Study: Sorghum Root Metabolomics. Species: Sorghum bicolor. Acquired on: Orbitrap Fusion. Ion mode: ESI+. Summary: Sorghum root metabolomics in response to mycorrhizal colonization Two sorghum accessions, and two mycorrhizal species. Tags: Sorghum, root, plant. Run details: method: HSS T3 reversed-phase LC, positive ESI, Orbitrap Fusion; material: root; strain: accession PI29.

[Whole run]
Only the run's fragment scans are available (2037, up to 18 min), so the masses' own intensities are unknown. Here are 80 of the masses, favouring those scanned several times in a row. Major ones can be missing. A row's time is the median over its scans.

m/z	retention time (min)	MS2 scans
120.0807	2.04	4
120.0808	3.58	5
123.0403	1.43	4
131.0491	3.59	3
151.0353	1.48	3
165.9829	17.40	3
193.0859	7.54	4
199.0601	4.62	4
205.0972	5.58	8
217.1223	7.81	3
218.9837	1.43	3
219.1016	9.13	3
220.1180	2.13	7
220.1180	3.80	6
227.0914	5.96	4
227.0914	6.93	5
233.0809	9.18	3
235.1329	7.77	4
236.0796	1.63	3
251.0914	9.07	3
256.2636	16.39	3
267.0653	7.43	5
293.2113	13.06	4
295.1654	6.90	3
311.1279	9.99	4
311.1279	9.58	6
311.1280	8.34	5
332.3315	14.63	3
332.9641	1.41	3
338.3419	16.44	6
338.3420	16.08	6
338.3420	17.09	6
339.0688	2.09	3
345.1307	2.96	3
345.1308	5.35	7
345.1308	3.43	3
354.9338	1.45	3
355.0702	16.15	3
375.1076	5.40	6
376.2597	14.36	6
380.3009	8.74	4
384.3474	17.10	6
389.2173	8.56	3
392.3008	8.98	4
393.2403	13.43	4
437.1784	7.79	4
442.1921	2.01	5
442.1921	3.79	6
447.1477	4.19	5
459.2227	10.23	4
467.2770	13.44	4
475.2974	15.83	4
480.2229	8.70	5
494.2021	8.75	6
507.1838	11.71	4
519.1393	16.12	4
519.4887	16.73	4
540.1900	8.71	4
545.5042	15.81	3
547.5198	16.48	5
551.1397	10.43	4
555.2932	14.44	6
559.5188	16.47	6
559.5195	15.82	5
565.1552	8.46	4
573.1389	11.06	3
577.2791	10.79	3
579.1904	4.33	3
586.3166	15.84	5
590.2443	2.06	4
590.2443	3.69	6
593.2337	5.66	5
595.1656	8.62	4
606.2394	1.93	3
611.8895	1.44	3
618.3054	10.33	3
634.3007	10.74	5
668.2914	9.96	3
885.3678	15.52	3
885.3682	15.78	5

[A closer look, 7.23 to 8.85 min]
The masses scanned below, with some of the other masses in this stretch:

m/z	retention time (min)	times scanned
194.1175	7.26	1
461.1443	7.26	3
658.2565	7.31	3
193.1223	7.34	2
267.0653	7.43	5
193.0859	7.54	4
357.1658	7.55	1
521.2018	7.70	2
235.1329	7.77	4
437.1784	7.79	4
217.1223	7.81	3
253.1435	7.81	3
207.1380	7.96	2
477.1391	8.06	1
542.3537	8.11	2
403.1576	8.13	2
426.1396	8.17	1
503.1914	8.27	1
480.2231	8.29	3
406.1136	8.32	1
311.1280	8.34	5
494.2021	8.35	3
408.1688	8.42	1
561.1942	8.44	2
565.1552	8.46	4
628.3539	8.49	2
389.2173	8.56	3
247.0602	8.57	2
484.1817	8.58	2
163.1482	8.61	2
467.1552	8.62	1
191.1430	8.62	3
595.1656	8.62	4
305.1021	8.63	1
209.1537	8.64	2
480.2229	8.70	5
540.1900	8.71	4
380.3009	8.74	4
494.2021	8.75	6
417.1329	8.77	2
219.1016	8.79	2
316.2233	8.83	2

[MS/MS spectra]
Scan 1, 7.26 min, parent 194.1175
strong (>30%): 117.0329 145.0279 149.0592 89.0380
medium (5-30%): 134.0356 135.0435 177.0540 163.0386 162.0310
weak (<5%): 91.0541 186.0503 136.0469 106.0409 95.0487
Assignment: The ion is C11H16NO2+.
Peak assignments: 149.0592 C9H9O2+ | 135.0435 C8H7O2+ | 134.0356 C8H6O2+• | 117.0329 C8H5O+ | 89.0380 C7H5+

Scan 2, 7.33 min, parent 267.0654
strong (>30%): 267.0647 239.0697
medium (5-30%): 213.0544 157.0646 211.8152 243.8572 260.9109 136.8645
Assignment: The ion is C16H11O4+. Possibly formed in the source.
Peak assignments: 267.0647 C16H11O4+ precursor | 239.0697 C15H11O3+ | 213.0544 C13H9O3+

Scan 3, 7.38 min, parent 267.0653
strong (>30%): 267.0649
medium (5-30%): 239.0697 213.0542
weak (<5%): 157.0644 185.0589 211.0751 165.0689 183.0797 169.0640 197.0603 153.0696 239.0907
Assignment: The ion is C16H11O4+.
Peak assignments: 267.0649 C16H11O4+ precursor | 239.0697 C15H11O3+ | 213.0542 C13H9O3+ | 211.0751 C14H11O2+ | 185.0589 C12H9O2+ | 183.0797 C13H11O+ | 169.0640 C12H9O+ | 165.0689 C13H9+ | 153.0696 C12H9+

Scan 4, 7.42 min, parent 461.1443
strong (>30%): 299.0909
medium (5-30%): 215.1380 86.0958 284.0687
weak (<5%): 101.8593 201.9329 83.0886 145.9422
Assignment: Mass differences fit C6H10O5 to 299.0909. Fragments with one fitting formula: 86.0958 C5H12N+.

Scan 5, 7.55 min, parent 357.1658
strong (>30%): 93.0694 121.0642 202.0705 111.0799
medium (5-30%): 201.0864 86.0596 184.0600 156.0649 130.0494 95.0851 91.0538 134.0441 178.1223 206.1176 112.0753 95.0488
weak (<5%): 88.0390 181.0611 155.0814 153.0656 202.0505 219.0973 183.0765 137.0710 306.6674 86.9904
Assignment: Ion formula probably C16H25N2O7+.
Peak assignments: 206.1176 C12H16NO2+ | 202.0705 C8H12NO5+ | 201.0864 C8H13N2O4+ | 184.0600 C8H10NO4+ | 178.1223 C11H16NO+ | 156.0649 C7H10NO3+ | 134.0441 C4H8NO4+ | 130.0494 C5H8NO3+ | 121.0642 C8H9O+ | 112.0753 C6H10NO+ | 111.0799 C7H11O+ | 95.0851 C7H11+ | 95.0488 C6H7O+ | 93.0694 C7H9+ | 91.0538 C7H7+ | 88.0390 C3H6NO2+ | 86.0596 C4H8NO+

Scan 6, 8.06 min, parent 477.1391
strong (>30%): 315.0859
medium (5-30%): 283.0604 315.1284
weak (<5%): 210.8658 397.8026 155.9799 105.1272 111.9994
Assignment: The ion is C23H25O11+.
Peak assignments: 315.0859 C17H15O6+

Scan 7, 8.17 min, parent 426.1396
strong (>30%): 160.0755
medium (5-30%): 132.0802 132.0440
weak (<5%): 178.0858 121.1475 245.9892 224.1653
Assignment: The ion is C19H24NO10+.
Peak assignments: 178.0858 C10H12NO2+ | 160.0755 C10H10NO+ | 132.0802 C9H10N+ | 132.0440 C8H6NO+

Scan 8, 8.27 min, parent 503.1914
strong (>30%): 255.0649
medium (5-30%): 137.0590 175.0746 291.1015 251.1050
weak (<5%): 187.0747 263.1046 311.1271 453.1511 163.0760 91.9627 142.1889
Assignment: [M+H-H2O]+ of C26H32O11; a weak lead is Dehydrodiconiferyl alcohol 4-O-beta-D-glucopyranoside, COc1cc(C2Oc3c(OC)cc(C=CCO)cc3C2CO)ccc1OC1OC(CO)C(O)C(O)C1O or something close to it.
Peak assignments: 255.0649 C15H11O4+ | 251.1050 C17H15O2+ | 187.0747 C12H11O2+ | 175.0746 C11H11O2+ | 137.0590 C8H9O2+
Chance of each structure for C26H32O11 [M+H-H2O]+: Dehydrodiconiferyl alcohol 4-O-beta-D-glucopyranoside, COc1cc(C2Oc3c(OC)cc(C=CCO)cc3C2CO)ccc1OC1OC(CO)C(O)C(O)C1O (0.33) | other (0.67)

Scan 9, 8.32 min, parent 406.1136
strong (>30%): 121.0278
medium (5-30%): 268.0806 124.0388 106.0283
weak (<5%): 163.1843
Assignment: The ion is C19H20NO9+.
Peak assignments: 268.0806 C12H14NO6+ | 124.0388 C6H6NO2+ | 121.0278 C7H5O2+ | 106.0283 C6H4NO+

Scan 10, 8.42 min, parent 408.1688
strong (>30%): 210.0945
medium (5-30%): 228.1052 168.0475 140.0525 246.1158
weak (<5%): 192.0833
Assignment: Ion C17H30NO8S+, likely [M+H]+ of C17H29NO8S; structure open.
Peak assignments: 228.1052 C11H18NO2S+ | 210.0945 C11H16NOS+ | 192.0833 C11H14NS+ | 168.0475 C8H10NOS+ | 140.0525 C7H10NS+

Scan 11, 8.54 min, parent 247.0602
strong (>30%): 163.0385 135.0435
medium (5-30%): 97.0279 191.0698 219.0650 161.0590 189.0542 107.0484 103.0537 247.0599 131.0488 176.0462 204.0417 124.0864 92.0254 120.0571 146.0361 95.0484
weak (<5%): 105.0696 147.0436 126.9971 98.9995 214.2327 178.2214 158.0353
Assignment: The ion is C13H11O5+.
Peak assignments: 247.0599 C13H11O5+ precursor | 219.0650 C12H11O4+ | 204.0417 C11H8O4+• | 191.0698 C11H11O3+ | 189.0542 C11H9O3+ | 176.0462 C10H8O3+• | 163.0385 C9H7O3+ | 161.0590 C10H9O2+ | 147.0436 C9H7O2+ | 135.0435 C8H7O2+ | 131.0488 C9H7O+ | 107.0484 C7H7O+ | 103.0537 C8H7+ | 97.0279 C5H5O2+ | 95.0484 C6H7O+

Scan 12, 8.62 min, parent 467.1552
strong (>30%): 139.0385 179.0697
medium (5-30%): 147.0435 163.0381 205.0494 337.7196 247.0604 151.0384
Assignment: Ion C22H27O11+, likely [M+H]+ of C22H26O11; structure open.
Peak assignments: 205.0494 C11H9O4+ | 179.0697 C10H11O3+ | 163.0381 C9H7O3+ | 151.0384 C8H7O3+ | 147.0435 C9H7O2+ | 139.0385 C7H7O3+
Chance of each structure for C22H26O11 [M+H]+: COc1cc(C2Oc3cc(O)cc(OC4OC(CO)C(O)C(O)C4O)c3CC2O)ccc1O (in silico) (0.07) | Symplocoside, COc1cc(C2Oc3cc(OC4OC(CO)C(O)C(O)C4O)cc(O)c3CC2O)ccc1O (0.05) | other (0.88)

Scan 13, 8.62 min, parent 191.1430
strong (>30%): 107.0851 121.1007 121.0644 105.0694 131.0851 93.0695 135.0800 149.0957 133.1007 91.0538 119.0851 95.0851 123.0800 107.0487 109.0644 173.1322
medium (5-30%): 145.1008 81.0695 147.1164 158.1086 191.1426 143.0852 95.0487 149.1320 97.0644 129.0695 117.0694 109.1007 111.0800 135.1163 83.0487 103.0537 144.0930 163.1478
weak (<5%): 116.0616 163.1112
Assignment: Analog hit: Dihydrojasmonic Acid | CCCCCC1C(=O)CCC1CC(=O)O | [M+H-2H2O]+ | delta +14.0157 | +CH2. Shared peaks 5, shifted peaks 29. Ion formula C13H19O+. Probably one more CH2 (methylated form or homolog); the site is not known. The link is tentative.
Peak assignments: 191.1426 C13H19O+ precursor | 173.1322 C13H17+ | 163.1478 C12H19+ | 163.1112 C11H15O+ | 158.1086 C12H14+• | 149.1320 C11H17+ | 149.0957 C10H13O+ | 147.1164 C11H15+ | 145.1008 C11H13+ | 143.0852 C11H11+ | 135.1163 C10H15+ | 135.0800 C9H11O+ | 133.1007 C10H13+ | 131.0851 C10H11+ | 129.0695 C10H9+ | 123.0800 C8H11O+ | 121.1007 C9H13+ | 121.0644 C8H9O+ | 119.0851 C9H11+ | 117.0694 C9H9+ | 111.0800 C7H11O+ | 109.1007 C8H13+ | 109.0644 C7H9O+ | 107.0851 C8H11+ | 107.0487 C7H7O+ | 105.0694 C8H9+ | 103.0537 C8H7+ | 97.0644 C6H9O+ | 95.0851 C7H11+ | 95.0487 C6H7O+ | 93.0695 C7H9+ | 91.0538 C7H7+ | 83.0487 C5H7O+ | 81.0695 C6H9+

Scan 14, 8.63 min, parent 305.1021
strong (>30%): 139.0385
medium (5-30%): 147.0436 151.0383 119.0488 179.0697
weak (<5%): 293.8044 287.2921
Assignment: Ion C16H17O6+, likely [M+H]+ of C16H16O6; structure open.
Peak assignments: 179.0697 C10H11O3+ | 151.0383 C8H7O3+ | 147.0436 C9H7O2+ | 139.0385 C7H7O3+ | 119.0488 C8H7O+
Chance of each structure for C16H16O6 [M+H]+: Meciadanol, COC1Cc2c(O)cc(O)cc2OC1c1ccc(O)c(O)c1 (0.27) | Symplocosidin, COc1cc(C2Oc3cc(O)cc(O)c3CC2O)ccc1O (0.17) | 4'-O-Methylcatechin, COc1ccc(C2Oc3cc(O)cc(O)c3CC2O)cc1O (0.12) | COC1(c2ccc(O)c(O)c2)CCc2c(O)cc(O)cc2O1 (0.03) | other (0.41)

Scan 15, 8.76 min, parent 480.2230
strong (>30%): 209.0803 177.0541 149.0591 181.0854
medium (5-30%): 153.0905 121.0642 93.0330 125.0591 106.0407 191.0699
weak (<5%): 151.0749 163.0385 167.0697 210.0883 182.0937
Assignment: Ion C24H34NO9+, likely [M+NH4]+ of C24H30O9; structure open.
Peak assignments: 209.0803 C11H13O4+ | 191.0699 C11H11O3+ | 181.0854 C10H13O3+ | 177.0541 C10H9O3+ | 167.0697 C9H11O3+ | 163.0385 C9H7O3+ | 153.0905 C9H13O2+ | 151.0749 C9H11O2+ | 149.0591 C9H9O2+ | 125.0591 C7H9O2+ | 121.0642 C8H9O+ | 93.0330 C6H5O+

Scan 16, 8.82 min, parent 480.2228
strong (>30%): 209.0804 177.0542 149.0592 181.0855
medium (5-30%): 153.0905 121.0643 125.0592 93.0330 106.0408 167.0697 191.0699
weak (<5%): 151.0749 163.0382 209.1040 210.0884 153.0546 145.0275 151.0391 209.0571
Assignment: Ion C24H34NO9+, likely [M+NH4]+ of C24H30O9; structure open.
Peak assignments: 209.0804 C11H13O4+ | 191.0699 C11H11O3+ | 181.0855 C10H13O3+ | 177.0542 C10H9O3+ | 167.0697 C9H11O3+ | 163.0382 C9H7O3+ | 153.0905 C9H13O2+ | 151.0749 C9H11O2+ | 149.0592 C9H9O2+ | 125.0592 C7H9O2+ | 121.0643 C8H9O+ | 93.0330 C6H5O+

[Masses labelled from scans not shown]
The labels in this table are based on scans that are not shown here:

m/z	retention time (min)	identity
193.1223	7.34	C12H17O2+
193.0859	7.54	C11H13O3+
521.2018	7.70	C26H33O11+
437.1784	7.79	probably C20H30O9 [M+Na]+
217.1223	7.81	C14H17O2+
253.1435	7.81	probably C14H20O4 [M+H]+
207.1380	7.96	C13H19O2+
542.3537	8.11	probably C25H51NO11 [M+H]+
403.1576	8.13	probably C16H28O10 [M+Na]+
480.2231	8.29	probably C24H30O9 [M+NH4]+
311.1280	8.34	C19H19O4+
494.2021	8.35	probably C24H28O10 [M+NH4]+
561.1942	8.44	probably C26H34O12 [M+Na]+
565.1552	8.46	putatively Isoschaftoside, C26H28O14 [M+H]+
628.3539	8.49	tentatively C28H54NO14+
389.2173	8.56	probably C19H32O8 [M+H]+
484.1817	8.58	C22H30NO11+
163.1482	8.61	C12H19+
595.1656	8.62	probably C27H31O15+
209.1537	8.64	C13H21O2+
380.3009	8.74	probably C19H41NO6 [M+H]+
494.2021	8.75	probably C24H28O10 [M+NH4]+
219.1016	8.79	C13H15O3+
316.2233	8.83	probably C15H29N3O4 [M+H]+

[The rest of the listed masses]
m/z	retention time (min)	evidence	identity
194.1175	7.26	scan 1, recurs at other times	C11H16NO2+ (perhaps background, or a peak's tail)
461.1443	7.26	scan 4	no label
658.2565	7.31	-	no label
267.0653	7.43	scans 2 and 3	C16H11O4+
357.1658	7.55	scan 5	tentatively C16H25N2O7+
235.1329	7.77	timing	probably [M+H-H2O]+ of the molecule that gives 253.1435 (C14H20O4)
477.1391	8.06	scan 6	C23H25O11+
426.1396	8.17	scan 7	C19H24NO10+
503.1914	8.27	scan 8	tentatively Dehydrodiconiferyl alcohol 4-O-beta-D-glucopyranoside or an isomer, C26H32O11 [M+H-H2O]+
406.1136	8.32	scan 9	C19H20NO9+
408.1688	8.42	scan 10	probably C17H29NO8S [M+H]+
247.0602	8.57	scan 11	C13H11O5+
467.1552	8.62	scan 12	probably C22H26O11 [M+H]+
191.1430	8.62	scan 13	C13H19O+
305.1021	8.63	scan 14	probably C16H16O6 [M+H]+
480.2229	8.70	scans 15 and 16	probably C24H30O9 [M+NH4]+
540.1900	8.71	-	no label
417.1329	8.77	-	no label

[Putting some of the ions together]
- At 7.81 min, 2 masses probably come from one molecule, C14H20O4: 253.1435 [M+H]+ and 235.1329 [M+H-H2O]+.